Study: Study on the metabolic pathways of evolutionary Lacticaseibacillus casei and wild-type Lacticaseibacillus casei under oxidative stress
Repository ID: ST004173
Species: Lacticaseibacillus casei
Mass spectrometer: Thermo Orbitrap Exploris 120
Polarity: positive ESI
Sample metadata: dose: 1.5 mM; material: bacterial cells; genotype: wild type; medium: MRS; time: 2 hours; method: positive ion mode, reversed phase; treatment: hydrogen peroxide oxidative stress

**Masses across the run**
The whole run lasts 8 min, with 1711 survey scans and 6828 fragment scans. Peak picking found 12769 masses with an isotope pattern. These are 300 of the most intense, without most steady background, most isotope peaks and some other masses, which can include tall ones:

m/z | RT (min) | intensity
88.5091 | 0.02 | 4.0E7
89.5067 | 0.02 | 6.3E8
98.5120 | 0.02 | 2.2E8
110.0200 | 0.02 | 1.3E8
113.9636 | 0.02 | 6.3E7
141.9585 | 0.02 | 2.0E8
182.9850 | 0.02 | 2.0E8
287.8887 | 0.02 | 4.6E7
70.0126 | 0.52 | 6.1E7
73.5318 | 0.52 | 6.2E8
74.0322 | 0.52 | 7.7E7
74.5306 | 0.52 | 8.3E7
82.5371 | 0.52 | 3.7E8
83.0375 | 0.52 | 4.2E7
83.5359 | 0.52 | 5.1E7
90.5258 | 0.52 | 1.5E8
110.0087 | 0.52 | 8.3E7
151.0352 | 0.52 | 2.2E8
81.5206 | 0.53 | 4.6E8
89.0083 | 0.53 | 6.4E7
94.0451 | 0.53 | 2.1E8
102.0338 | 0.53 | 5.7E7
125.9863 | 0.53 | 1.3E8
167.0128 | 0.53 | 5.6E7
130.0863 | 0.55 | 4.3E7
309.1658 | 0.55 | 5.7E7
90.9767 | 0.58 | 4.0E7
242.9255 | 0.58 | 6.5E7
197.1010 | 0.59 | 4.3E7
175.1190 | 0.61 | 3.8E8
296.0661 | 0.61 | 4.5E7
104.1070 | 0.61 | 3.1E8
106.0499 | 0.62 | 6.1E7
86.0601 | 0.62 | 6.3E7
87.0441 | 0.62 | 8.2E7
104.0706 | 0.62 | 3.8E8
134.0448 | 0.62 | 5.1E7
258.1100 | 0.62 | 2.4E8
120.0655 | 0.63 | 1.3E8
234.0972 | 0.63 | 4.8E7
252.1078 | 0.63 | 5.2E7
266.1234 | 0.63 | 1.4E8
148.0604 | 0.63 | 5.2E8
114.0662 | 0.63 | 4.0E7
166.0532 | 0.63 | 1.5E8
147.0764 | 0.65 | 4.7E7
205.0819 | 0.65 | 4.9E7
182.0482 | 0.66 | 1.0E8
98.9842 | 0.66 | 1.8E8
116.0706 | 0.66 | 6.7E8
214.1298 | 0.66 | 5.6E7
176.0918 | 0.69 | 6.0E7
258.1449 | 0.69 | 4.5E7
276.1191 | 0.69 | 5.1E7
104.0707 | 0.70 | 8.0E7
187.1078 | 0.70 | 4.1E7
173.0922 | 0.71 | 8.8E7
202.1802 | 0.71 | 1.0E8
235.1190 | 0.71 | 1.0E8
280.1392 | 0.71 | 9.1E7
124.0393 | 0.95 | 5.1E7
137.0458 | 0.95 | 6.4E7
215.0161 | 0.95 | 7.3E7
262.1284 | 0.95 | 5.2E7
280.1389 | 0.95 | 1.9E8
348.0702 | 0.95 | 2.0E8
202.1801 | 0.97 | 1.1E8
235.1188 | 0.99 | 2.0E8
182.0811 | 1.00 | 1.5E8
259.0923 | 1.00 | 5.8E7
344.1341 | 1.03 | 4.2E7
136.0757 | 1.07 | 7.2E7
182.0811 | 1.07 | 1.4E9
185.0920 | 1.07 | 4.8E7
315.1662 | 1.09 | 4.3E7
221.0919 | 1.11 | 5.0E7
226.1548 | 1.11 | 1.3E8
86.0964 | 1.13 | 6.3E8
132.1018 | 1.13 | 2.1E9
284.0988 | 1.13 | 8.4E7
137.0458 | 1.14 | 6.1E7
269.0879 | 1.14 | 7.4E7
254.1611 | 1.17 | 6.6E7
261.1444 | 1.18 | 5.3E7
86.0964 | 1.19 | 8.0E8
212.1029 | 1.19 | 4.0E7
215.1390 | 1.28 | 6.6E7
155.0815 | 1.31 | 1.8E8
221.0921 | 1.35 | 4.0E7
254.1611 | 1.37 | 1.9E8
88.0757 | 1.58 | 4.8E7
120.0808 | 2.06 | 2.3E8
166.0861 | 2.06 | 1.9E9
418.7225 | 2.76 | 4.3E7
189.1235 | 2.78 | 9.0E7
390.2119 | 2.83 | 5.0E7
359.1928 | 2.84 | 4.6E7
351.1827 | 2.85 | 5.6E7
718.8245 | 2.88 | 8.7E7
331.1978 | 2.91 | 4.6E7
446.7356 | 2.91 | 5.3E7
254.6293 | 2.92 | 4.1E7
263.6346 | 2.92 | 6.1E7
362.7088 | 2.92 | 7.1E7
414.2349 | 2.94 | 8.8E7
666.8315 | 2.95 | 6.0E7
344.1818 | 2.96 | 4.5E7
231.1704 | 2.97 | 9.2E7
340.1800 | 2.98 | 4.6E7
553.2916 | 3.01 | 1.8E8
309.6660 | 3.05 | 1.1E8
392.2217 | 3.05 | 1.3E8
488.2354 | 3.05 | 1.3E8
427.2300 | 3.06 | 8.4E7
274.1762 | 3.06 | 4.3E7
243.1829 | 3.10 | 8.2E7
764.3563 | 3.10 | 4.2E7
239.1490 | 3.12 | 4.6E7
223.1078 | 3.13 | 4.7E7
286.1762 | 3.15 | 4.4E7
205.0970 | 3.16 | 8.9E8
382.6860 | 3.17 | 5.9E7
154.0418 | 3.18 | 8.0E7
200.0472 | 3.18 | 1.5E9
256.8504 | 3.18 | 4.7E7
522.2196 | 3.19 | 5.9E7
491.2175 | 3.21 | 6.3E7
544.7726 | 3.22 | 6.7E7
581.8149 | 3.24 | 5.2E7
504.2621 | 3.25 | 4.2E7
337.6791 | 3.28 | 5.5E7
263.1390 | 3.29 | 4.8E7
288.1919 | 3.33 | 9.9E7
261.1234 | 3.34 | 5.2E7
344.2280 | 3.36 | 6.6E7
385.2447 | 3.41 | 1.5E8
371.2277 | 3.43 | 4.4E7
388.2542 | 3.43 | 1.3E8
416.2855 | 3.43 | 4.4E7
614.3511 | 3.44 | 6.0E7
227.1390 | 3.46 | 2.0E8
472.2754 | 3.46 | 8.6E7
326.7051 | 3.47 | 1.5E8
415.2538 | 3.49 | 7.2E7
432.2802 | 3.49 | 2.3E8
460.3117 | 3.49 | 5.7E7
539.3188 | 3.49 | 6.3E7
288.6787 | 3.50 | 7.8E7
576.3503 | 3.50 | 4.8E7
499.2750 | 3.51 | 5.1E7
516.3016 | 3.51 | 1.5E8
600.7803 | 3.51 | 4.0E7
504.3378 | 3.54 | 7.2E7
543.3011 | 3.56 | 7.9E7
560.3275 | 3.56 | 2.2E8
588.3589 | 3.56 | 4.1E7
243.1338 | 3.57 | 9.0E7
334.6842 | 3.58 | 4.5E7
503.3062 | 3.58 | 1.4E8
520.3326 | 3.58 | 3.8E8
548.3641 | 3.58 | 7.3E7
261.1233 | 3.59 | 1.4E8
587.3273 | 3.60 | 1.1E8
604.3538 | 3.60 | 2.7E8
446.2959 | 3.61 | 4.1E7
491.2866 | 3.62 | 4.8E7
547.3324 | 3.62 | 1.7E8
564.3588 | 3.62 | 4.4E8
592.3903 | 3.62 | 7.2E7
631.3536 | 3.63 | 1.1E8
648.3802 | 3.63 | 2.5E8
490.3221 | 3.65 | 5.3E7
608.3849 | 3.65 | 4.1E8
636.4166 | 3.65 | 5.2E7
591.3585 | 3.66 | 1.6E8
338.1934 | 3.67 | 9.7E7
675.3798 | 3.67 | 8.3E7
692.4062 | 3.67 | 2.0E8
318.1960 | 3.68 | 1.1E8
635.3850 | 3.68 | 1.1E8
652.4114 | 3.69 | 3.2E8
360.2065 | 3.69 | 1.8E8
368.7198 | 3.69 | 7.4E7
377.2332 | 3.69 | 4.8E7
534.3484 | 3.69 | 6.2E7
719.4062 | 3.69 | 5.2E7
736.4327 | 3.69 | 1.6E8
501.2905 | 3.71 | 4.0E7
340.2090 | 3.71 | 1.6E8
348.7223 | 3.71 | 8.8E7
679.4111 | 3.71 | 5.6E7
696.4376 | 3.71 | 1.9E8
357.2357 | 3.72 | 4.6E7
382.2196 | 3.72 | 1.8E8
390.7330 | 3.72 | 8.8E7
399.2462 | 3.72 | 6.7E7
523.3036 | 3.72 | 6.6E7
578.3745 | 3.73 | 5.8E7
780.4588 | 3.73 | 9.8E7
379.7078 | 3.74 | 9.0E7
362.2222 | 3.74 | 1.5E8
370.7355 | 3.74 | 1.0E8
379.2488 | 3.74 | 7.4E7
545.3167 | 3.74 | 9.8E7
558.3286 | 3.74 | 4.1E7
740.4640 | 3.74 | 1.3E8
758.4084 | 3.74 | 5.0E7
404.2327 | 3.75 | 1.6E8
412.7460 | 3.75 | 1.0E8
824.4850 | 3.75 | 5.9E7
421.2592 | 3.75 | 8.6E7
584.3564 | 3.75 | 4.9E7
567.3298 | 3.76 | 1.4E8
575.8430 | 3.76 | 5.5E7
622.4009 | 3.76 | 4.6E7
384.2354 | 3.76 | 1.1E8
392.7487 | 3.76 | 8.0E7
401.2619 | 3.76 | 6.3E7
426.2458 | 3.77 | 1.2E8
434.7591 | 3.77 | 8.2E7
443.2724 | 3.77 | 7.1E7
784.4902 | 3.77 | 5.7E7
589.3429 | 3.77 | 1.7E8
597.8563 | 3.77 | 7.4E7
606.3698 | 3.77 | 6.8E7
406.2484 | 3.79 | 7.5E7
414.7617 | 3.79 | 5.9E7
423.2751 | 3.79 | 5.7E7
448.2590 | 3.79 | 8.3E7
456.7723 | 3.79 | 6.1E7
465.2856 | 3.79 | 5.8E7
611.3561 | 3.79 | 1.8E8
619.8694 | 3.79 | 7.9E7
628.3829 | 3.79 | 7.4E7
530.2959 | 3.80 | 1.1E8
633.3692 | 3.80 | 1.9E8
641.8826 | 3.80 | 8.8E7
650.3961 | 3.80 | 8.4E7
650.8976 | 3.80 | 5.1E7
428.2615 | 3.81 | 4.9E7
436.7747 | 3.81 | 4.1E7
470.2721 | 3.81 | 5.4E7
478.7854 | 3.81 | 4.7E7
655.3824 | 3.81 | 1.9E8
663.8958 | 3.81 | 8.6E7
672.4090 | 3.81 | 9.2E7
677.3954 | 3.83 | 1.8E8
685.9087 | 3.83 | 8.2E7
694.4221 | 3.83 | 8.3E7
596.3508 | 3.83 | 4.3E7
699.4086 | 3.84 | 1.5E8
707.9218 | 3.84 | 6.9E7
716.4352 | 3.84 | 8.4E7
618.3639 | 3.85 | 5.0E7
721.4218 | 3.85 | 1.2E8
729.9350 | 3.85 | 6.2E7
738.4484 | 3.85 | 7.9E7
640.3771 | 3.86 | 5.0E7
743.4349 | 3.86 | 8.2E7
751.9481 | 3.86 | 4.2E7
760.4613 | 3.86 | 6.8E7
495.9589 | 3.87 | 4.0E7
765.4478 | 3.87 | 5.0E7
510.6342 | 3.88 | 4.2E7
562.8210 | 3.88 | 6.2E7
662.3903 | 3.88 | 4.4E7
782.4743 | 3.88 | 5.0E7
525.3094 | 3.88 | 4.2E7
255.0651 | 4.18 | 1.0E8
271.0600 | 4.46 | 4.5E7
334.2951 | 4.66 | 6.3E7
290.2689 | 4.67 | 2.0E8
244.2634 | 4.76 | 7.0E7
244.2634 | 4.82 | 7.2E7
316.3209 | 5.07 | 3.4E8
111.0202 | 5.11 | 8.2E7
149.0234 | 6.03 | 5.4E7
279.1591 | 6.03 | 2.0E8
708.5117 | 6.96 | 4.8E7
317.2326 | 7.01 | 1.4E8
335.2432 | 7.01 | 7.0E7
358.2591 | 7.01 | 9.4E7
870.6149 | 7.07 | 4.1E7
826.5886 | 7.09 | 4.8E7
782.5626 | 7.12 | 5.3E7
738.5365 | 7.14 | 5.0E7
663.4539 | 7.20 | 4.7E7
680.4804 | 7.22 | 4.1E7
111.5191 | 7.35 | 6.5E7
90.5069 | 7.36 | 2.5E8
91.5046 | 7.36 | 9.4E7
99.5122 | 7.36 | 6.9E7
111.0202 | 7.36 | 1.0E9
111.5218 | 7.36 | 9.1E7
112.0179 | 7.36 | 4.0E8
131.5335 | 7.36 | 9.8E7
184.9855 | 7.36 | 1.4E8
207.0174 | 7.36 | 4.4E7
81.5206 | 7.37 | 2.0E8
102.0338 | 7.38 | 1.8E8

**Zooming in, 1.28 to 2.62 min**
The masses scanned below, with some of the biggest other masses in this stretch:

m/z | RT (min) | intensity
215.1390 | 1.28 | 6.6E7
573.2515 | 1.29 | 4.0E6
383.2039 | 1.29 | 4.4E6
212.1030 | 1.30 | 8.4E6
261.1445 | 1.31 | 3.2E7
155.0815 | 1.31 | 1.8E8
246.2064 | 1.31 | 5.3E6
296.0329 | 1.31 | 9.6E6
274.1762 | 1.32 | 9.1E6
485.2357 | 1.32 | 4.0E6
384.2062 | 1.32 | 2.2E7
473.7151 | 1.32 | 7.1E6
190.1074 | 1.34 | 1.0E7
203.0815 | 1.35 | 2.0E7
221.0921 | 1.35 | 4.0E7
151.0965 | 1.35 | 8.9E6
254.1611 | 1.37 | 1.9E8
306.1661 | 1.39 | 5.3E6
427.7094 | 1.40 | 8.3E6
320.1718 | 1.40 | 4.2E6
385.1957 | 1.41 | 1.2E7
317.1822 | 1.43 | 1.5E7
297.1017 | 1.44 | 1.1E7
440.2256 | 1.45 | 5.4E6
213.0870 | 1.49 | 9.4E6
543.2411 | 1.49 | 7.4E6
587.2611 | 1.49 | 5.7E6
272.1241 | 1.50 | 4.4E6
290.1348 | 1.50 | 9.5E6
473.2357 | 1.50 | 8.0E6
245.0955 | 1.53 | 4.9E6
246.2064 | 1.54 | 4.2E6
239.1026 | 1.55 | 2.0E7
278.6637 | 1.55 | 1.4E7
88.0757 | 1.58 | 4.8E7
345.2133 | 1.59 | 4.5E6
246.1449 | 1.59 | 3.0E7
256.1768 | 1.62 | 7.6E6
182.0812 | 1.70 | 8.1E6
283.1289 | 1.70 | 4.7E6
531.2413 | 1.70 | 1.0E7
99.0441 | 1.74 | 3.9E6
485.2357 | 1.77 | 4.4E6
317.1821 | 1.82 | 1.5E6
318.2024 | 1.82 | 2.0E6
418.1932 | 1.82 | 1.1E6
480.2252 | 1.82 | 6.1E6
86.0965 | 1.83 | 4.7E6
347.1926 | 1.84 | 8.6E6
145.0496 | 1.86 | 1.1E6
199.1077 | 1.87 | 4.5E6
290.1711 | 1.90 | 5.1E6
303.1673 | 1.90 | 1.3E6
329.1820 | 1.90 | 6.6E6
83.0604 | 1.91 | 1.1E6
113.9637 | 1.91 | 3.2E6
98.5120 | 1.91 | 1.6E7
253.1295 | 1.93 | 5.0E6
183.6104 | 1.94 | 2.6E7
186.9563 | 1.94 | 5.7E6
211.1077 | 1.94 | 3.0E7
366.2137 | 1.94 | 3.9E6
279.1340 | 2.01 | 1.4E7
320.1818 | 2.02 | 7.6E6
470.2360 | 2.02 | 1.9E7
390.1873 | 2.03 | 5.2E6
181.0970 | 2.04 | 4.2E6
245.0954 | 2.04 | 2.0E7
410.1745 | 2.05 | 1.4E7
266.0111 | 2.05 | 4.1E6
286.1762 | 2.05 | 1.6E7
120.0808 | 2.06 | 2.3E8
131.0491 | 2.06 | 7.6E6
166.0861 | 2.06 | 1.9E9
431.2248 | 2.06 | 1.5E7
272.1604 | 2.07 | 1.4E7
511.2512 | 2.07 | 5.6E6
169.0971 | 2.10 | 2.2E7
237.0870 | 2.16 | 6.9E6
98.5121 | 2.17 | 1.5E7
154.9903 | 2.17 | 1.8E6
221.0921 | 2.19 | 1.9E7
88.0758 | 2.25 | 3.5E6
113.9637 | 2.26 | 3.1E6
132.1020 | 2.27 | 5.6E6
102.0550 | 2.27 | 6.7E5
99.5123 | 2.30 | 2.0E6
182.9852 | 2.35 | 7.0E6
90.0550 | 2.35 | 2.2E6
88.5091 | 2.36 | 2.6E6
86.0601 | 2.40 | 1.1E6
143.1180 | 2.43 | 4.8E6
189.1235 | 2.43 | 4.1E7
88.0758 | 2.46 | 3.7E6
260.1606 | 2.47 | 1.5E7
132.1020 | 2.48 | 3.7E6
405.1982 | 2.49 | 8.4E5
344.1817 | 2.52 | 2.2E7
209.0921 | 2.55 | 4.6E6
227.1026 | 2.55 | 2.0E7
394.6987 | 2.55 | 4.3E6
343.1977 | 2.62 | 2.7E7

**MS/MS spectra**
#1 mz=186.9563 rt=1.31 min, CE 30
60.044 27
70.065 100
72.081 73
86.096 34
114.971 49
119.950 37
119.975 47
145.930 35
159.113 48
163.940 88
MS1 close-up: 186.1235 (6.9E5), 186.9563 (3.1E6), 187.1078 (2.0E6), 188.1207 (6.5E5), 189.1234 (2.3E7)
Reads as iron adduct ion (FeC4H5NO4+). The spectrum may be mixed.

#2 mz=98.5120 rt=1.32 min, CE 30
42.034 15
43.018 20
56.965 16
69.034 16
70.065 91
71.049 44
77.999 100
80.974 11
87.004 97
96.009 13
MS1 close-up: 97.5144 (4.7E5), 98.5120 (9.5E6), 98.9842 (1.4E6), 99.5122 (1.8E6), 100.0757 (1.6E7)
Unknown.

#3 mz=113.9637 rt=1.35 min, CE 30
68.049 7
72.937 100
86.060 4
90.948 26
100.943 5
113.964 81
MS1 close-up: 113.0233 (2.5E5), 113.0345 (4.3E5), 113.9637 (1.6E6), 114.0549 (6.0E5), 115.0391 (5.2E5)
Reads as iron adduct ion (FeC2H4NO+).

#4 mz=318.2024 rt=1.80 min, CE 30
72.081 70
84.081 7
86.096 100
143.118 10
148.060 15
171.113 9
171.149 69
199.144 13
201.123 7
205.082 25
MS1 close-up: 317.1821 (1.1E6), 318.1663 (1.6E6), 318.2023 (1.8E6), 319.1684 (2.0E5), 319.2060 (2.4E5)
Likely formula C14H27N3O5 ([M+H]+, ion C14H28N3O5+).
Peaks:
72.081 = C4H10N+
84.081 = C5H10N+
86.096 = C5H12N+
143.118 = C7H15N2O+
148.060 = C5H10NO4+
171.113 = C8H15N2O2+
171.149 = C9H19N2O+
199.144 = C10H19N2O2+
201.123 = C9H17N2O3+
205.082 = C7H13N2O5+

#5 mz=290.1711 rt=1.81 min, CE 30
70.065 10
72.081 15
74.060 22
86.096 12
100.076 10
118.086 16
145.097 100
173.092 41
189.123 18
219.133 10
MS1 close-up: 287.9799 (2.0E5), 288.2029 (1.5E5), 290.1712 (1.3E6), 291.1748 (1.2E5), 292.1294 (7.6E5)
Likely formula C12H23N3O5 ([M+H]+, ion C12H24N3O5+). Likely class: Carboxylic acids and derivatives.
Peaks:
70.065 = C4H8N+
72.081 = C4H10N+
74.060 = C3H8NO+
86.096 = C5H12N+
100.076 = C5H10NO+
118.086 = C5H12NO2+
145.097 = C6H13N2O2+
173.092 = C7H13N2O3+
189.123 = C8H17N2O3+
219.133 = C9H19N2O4+
Structure candidates for C12H23N3O5 [M+H]+, most likely first:
Thr-Ala-Val, CC(NC(=O)C(N)C(C)O)C(=O)NC(C(=O)O)C(C)C (32%)
other (68%)

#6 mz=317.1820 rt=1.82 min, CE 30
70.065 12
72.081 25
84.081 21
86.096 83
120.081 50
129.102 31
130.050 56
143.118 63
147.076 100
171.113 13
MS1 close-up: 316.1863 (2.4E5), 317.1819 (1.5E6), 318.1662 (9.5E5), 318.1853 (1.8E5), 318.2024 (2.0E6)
Likely formula C13H24N4O5 ([M+H]+, ion C13H25N4O5+).
Peaks:
70.065 = C4H8N+
72.081 = C4H10N+
84.081 = C5H10N+
86.096 = C5H12N+
120.081 = C8H10N+
129.102 = C6H13N2O+
130.050 = C5H8NO3+
143.118 = C7H15N2O+
147.076 = C5H11N2O3+
171.113 = C8H15N2O2+
Structure candidates for C13H24N4O5 [M+H]+, most likely first:
Gly-Leu-Gln, CC(C)CC(NC(=O)CN)C(=O)NC(CCC(N)=O)C(=O)O (17%)
Gly-Ile-Gln, CCC(C)C(NC(=O)CN)C(=O)NC(CCC(N)=O)C(=O)O (12%)
other (71%)

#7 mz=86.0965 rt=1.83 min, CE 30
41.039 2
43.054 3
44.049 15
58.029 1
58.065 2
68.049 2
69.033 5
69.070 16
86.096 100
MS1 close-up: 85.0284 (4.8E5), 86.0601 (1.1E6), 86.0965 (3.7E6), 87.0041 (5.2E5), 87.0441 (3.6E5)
Composition C5H12N+; not identified further.
Peaks:
41.039 = C3H5+
43.054 = C3H7+
44.049 = C2H6N+
58.065 = C3H8N+
69.070 = C5H9+
86.096 = C5H12N+ precursor

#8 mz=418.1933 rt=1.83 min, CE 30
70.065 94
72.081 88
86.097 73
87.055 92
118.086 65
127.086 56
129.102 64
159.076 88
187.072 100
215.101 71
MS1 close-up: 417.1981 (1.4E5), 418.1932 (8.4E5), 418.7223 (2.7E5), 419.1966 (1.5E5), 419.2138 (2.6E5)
Small ions: 159.076 C6H11N2O3+, 129.102 C6H13N2O+, 127.086 C6H11N2O+, 118.086 C5H12NO2+, 87.055 C3H7N2O+, 86.097 C5H12N+, 72.081 C4H10N+, 70.065 C4H8N+. Often a marker: 86.097 (leucine or isoleucine immonium), 70.065 (proline immonium); isomers are possible.

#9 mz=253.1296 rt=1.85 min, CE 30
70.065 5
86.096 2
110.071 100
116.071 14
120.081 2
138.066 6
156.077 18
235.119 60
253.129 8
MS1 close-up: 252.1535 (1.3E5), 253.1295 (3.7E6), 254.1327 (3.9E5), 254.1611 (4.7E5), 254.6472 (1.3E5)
Composition C11H17N4O3+; not identified further. Likely class: Carboxylic acids and derivatives.
Peaks:
70.065 = C4H8N+
110.071 = C5H8N3+
116.071 = C5H10NO2+
138.066 = C6H8N3O+
156.077 = C6H10N3O2+
235.119 = C11H15N4O2+
253.129 = C11H17N4O3+ precursor

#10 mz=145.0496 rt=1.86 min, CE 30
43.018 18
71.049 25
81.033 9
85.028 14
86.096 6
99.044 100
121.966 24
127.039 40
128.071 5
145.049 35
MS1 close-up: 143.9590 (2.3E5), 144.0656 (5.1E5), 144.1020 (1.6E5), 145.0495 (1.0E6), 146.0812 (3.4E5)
Composition C6H9O4+; not identified further.
Peaks:
43.018 = C2H3O+
71.049 = C4H7O+
81.033 = C5H5O+
85.028 = C4H5O2+
99.044 = C5H7O2+
127.039 = C6H7O3+
145.049 = C6H9O4+ precursor

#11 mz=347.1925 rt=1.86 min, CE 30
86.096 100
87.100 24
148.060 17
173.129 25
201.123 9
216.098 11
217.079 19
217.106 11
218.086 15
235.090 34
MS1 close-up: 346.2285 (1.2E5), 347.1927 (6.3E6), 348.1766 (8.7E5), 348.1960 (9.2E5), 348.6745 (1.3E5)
Likely formula C14H26N4O6 ([M+H]+, ion C14H27N4O6+).
Peaks:
86.096 = C5H12N+
148.060 = C5H10NO4+
173.129 = C8H17N2O2+
201.123 = C9H17N2O3+
216.098 = C8H14N3O4+

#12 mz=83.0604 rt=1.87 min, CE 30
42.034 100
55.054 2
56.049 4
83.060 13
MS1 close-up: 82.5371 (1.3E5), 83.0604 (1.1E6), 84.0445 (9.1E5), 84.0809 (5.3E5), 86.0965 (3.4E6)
Composition C4H7N2+; not identified further.
Peaks:
42.034 = C2H4N+
83.060 = C4H7N2+ precursor

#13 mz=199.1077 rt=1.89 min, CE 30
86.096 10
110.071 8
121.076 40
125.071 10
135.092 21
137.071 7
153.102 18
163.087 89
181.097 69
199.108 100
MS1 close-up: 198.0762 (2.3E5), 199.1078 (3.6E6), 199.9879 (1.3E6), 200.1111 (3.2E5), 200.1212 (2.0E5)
Composition C9H15N2O3+; not identified further. Likely class: Diazines.
Peaks:
86.096 = C5H12N+
121.076 = C7H9N2+
125.071 = C6H9N2O+
135.092 = C8H11N2+
137.071 = C7H9N2O+
153.102 = C8H13N2O+
163.087 = C9H11N2O+
181.097 = C9H13N2O2+
199.108 = C9H15N2O3+ precursor

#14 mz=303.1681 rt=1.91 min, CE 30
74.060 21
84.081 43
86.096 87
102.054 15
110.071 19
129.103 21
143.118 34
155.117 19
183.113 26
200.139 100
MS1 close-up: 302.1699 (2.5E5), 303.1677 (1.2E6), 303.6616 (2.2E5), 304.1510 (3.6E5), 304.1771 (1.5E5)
Small ions: 143.118 C7H15N2O+, 129.103 C6H13N2O+, 110.071 C5H8N3+, 102.054 C4H8NO2+, 86.096 C5H12N+, 84.081 C5H10N+, 74.060 C3H8NO+. Often a marker: 110.071 (histidine immonium), 86.096 (leucine or isoleucine immonium), 84.081 (lysine or pipecolate immonium); isomers are possible.

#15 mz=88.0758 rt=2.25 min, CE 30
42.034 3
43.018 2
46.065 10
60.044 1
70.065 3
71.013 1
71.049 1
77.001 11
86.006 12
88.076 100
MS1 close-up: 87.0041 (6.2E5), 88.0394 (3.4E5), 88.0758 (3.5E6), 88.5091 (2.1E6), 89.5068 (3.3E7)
Likely formula C4H9NO ([M+H]+, ion C4H10NO+).

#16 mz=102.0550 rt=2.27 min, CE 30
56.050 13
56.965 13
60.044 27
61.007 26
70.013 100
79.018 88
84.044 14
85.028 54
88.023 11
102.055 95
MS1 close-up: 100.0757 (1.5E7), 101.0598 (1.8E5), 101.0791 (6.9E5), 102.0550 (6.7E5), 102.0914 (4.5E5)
Likely formula C4H7NO2 ([M+H]+, ion C4H8NO2+). The spectrum may be mixed.

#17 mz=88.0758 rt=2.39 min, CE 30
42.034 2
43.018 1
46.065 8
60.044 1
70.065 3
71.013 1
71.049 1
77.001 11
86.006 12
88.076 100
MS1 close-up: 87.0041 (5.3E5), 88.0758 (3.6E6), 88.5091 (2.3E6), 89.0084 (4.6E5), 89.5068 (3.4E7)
Composition C4H10NO+; not identified further. May be an in-source fragment.

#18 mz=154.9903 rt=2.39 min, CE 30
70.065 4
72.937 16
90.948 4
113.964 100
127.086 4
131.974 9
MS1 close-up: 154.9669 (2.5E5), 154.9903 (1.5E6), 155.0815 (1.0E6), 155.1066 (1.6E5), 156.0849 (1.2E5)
Likely inorganic or metal-containing ion. The spectrum may be mixed.

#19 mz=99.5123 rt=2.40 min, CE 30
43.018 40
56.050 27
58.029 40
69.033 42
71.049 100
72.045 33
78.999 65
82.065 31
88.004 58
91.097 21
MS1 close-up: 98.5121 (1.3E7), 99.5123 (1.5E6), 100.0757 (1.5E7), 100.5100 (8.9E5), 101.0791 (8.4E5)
Unknown. The spectrum may be mixed.

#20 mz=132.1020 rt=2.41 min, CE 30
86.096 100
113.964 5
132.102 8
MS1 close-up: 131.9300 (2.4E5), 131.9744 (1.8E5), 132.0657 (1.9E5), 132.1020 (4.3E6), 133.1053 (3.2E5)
Likely formula C6H13NO2 ([M+H]+, ion C6H14NO2+). Likely class: Carboxylic acids and derivatives.
Peaks:
86.096 = C5H12N+
132.102 = C6H14NO2+ precursor
Structure candidates for C6H13NO2 [M+H]+, most likely first:
Leucine, CC(C)CC(N)C(=O)O (17%)
Norleucine, CCCCC(N)C(=O)O (7%)
other (76%)

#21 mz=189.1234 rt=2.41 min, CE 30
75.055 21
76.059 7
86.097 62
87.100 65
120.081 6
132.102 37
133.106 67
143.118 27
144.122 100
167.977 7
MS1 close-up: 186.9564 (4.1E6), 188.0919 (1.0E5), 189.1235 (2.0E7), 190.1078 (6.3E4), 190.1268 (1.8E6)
Likely formula C8H16N2O3 ([M+H]+, ion C8H17N2O3+). Much of the strong signal is not assigned to this ion.

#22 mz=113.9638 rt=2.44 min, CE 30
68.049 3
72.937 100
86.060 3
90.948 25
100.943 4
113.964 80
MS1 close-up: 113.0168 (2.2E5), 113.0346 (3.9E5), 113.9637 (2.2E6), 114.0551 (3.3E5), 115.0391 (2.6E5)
Reads as iron adduct ion (FeC2H4NO+).

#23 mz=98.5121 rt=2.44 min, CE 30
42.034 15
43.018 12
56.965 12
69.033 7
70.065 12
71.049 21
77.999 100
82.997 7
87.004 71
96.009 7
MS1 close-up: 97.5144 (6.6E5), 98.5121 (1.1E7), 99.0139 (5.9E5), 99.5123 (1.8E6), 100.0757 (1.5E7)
Unassigned.

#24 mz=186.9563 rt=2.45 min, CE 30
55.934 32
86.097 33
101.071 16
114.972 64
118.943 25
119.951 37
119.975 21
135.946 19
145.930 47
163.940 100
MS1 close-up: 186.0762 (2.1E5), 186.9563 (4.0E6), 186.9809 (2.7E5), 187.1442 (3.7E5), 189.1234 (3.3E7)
Likely inorganic or metal-containing ion.

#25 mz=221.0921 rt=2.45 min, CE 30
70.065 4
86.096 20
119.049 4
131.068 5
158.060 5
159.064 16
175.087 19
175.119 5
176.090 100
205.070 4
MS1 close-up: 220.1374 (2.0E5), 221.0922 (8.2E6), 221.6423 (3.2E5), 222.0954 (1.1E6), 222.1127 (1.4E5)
Tentative composition C11H13N2O3+. Much of the strong signal is not assigned to this ion.

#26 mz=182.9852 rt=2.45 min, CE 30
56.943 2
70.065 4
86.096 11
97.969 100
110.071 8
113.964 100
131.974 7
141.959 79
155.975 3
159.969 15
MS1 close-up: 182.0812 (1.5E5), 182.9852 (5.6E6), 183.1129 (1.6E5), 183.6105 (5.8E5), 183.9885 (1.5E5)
Likely inorganic or metal-containing ion.

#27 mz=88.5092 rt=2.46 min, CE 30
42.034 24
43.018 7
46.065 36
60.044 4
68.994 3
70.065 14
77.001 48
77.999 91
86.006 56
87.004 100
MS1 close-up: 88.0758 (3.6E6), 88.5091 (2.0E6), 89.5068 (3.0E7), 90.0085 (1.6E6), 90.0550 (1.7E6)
Not annotated. The spectrum may be mixed.

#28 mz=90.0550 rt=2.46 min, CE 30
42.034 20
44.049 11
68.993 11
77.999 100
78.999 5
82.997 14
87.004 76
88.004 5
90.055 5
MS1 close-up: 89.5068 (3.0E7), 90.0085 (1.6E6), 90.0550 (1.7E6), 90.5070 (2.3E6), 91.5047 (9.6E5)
Composition C3H8NO2+; not identified further. Much of the strong signal is not assigned to this ion. The spectrum may be mixed.

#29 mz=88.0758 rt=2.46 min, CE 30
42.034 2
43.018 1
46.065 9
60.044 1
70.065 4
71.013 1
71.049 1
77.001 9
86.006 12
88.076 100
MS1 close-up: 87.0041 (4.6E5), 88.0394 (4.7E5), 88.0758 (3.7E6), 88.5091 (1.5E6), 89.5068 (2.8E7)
Composition C4H10NO+; not identified further. May be an in-source fragment.

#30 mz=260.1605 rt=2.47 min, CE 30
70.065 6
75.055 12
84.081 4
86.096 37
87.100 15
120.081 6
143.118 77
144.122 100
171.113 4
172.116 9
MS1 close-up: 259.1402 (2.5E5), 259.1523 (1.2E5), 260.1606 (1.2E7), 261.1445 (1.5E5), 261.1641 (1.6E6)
Likely formula C11H21N3O4 ([M+H]+, ion C11H22N3O4+).
Peaks:
70.065 = C4H8N+
75.055 = C2H7N2O+
84.081 = C5H10N+
86.096 = C5H12N+
120.081 = C8H10N+
143.118 = C7H15N2O+
171.113 = C8H15N2O2+
Structure candidates for C11H21N3O4 [M+H]+, most likely first:
Gly-Ile-Ala, CCC(C)C(NC(=O)CN)C(=O)NC(C)C(=O)O (9%)
Gly-Leu-Ala, CC(C)CC(NC(=O)CN)C(=O)NC(C)C(=O)O (7%)
other (84%)

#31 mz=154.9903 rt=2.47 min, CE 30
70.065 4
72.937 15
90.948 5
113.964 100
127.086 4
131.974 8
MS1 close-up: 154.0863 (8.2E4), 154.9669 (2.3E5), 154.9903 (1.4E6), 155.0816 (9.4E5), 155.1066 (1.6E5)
Likely inorganic or metal-containing ion. The spectrum may be mixed.

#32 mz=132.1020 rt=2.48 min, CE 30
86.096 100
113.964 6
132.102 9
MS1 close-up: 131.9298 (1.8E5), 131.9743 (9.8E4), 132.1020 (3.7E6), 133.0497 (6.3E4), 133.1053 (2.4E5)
Likely formula C6H13NO2 ([M+H]+, ion C6H14NO2+). Likely class: Carboxylic acids and derivatives.
Peaks:
86.096 = C5H12N+
132.102 = C6H14NO2+ precursor
Structure candidates for C6H13NO2 [M+H]+, most likely first:
Leucine, CC(C)CC(N)C(=O)O (17%)
Norleucine, CCCCC(N)C(=O)O (7%)
other (76%)

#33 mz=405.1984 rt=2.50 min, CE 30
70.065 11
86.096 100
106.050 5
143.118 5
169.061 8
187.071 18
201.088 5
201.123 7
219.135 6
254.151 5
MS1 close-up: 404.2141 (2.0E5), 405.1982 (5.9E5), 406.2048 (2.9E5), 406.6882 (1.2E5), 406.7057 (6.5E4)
Small ions: 169.061 C7H9N2O3+, 143.118 C7H15N2O+, 106.050 C3H8NO3+, 86.096 C5H12N+, 70.065 C4H8N+. Often a marker: 86.096 (leucine or isoleucine immonium); isomers are possible.

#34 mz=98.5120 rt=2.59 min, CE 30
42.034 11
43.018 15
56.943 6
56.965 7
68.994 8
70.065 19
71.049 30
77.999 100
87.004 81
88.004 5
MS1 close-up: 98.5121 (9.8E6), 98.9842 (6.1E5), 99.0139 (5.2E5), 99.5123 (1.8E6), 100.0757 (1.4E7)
No confident match or formula.

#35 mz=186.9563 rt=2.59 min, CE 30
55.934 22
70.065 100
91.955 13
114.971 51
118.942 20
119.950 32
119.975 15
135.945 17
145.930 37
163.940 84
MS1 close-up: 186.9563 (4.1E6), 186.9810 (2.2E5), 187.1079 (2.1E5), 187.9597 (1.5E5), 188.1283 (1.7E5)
Likely inorganic or metal-containing ion.

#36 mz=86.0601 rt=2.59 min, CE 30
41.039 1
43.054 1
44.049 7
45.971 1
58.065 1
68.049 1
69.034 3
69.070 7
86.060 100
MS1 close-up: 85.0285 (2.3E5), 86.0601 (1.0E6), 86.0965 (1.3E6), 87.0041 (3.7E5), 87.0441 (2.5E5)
Likely formula C4H7NO ([M+H]+, ion C4H8NO+). The spectrum may be mixed.
Peaks:
41.039 = C3H5+
43.054 = C3H7+
44.049 = C2H6N+
58.065 = C3H8N+
68.049 = C4H6N+
69.034 = C4H5O+
86.060 = C4H8NO+ precursor

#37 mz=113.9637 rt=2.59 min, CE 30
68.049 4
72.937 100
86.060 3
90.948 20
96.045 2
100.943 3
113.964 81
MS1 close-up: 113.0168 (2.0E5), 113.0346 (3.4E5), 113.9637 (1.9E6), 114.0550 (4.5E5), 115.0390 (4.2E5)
Reads as iron adduct ion (FeC2H4NO+).

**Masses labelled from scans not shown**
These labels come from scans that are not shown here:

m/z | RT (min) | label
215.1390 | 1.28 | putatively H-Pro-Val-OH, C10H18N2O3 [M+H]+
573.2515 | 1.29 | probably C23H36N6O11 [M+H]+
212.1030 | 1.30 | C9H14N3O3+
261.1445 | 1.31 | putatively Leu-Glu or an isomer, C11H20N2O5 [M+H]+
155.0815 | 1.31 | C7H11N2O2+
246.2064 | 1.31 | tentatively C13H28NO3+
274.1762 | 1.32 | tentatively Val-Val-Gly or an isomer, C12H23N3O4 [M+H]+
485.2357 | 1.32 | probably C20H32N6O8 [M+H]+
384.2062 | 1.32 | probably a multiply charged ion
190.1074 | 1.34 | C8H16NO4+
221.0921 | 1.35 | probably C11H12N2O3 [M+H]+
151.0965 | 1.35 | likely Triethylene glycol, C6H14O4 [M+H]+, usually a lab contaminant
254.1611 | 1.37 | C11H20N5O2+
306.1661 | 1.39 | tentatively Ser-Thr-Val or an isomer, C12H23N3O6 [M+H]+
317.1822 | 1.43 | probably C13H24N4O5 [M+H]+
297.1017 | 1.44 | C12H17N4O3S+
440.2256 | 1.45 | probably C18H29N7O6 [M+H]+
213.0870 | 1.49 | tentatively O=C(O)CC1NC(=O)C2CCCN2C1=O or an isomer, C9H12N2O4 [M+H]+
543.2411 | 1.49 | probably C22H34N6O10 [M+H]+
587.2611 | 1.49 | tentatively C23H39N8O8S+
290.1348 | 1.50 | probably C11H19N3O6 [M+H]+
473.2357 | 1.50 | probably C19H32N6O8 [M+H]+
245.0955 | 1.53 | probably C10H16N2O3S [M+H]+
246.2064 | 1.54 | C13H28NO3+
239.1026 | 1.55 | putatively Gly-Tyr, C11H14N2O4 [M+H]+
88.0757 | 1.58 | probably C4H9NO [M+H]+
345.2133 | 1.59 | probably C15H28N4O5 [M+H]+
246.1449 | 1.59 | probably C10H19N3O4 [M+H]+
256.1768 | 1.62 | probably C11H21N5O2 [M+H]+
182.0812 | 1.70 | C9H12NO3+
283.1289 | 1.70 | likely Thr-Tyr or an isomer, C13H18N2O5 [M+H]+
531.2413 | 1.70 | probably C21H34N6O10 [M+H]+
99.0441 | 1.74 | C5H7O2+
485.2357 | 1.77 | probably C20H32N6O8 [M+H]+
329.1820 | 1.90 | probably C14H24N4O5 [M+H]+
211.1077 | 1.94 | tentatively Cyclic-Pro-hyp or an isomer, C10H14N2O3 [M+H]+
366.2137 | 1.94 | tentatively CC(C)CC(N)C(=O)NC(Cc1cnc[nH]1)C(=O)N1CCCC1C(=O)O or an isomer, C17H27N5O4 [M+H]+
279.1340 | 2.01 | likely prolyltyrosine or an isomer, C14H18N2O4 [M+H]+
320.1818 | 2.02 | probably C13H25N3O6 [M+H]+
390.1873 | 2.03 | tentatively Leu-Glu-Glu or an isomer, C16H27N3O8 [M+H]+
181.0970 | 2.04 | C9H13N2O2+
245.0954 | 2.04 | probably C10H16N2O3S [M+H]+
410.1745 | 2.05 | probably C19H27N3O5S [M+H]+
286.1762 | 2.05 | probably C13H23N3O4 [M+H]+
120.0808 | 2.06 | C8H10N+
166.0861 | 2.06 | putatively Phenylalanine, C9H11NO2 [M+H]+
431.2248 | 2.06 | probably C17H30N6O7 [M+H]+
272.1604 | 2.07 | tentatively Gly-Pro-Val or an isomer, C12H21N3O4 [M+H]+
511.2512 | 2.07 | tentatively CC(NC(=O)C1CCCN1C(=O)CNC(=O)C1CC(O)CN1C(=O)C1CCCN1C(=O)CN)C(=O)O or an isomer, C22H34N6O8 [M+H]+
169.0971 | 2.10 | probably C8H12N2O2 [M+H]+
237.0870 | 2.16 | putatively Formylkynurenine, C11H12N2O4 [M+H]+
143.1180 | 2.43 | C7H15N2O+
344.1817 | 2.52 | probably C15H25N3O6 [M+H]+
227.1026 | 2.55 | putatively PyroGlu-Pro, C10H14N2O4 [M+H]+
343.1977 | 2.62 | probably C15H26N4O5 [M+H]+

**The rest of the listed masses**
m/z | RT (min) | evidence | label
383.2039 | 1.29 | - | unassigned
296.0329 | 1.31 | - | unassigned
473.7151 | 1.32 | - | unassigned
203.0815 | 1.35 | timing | probably [M+H-H2O]+ of the molecule that gives 221.0921 (C11H12N2O3)
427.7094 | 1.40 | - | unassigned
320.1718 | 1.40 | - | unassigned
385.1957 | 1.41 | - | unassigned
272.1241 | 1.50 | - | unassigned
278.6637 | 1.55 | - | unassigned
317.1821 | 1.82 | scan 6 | probably C13H24N4O5 [M+H]+
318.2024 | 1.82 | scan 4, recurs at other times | probably C14H27N3O5 [M+H]+ (perhaps background, or a peak's tail)
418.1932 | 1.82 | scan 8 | unassigned
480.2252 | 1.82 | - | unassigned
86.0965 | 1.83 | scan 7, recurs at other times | C5H12N+ (perhaps background, or a peak's tail)
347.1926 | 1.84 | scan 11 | probably C14H26N4O6 [M+H]+
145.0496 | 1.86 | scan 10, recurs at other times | C6H9O4+ (perhaps background, or a peak's tail)
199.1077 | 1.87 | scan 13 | C9H15N2O3+
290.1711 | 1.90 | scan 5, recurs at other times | probably C12H23N3O5 [M+H]+ (perhaps background, or a peak's tail)
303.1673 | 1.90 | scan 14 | unassigned
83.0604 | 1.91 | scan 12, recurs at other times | C4H7N2+ (perhaps background, or a peak's tail)
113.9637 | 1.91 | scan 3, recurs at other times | probably an iron adduct ion (perhaps background, or a peak's tail)
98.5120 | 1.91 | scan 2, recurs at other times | unassigned (perhaps background, or a peak's tail)
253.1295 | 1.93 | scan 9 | C11H17N4O3+
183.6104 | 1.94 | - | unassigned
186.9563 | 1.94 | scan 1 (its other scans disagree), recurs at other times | probably an iron adduct ion (perhaps background, or a peak's tail)
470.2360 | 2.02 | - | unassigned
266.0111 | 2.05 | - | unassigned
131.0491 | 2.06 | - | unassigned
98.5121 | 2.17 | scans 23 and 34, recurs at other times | unassigned (perhaps background, or a peak's tail)
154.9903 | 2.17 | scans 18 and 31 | probably an inorganic or metal-containing ion
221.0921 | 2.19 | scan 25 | tentatively C11H13N2O3+ (the spectrum may be mixed)
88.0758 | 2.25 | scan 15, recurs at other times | probably C4H9NO [M+H]+ (perhaps background, or a peak's tail)
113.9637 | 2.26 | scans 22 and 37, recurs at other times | probably an iron adduct ion (perhaps background, or a peak's tail)
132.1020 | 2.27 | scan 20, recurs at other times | probably C6H13NO2 [M+H]+ (perhaps background, or a peak's tail)
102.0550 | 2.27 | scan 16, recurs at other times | probably C4H7NO2 [M+H]+ (the spectrum may be mixed) (perhaps background, or a peak's tail)
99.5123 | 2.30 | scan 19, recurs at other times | unassigned (perhaps background, or a peak's tail)
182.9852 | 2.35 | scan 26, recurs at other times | probably an inorganic or metal-containing ion (perhaps background, or a peak's tail)
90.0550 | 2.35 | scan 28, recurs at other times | probably C3H8NO2+ (the spectrum may be mixed) (perhaps background, or a peak's tail)
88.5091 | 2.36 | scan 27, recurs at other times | unassigned (perhaps background, or a peak's tail)
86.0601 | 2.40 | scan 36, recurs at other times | probably C4H7NO [M+H]+ (the spectrum may be mixed) (perhaps background, or a peak's tail)
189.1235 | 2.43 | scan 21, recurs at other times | probably C8H16N2O3 [M+H]+ (the spectrum may be mixed) (perhaps background, or a peak's tail)
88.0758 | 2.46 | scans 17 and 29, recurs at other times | probably C4H10NO+ (perhaps background, or a peak's tail)
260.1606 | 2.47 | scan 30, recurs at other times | probably C11H21N3O4 [M+H]+ (perhaps background, or a peak's tail)
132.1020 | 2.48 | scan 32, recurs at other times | probably C6H13NO2 [M+H]+ (perhaps background, or a peak's tail)
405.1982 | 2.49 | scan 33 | unassigned
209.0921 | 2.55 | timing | probably [M+H-H2O]+ of the molecule that gives 227.1026 (putatively PyroGlu-Pro)
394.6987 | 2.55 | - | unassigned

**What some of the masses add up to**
- At 1.35 min, 2 masses probably come from one molecule, C11H12N2O3: 221.0921 [M+H]+ and 203.0815 [M+H-H2O]+.
- At 2.55 min, 2 masses probably come from one molecule, putatively PyroGlu-Pro (C10H14N2O4): 227.1026 [M+H]+ and 209.0921 [M+H-H2O]+.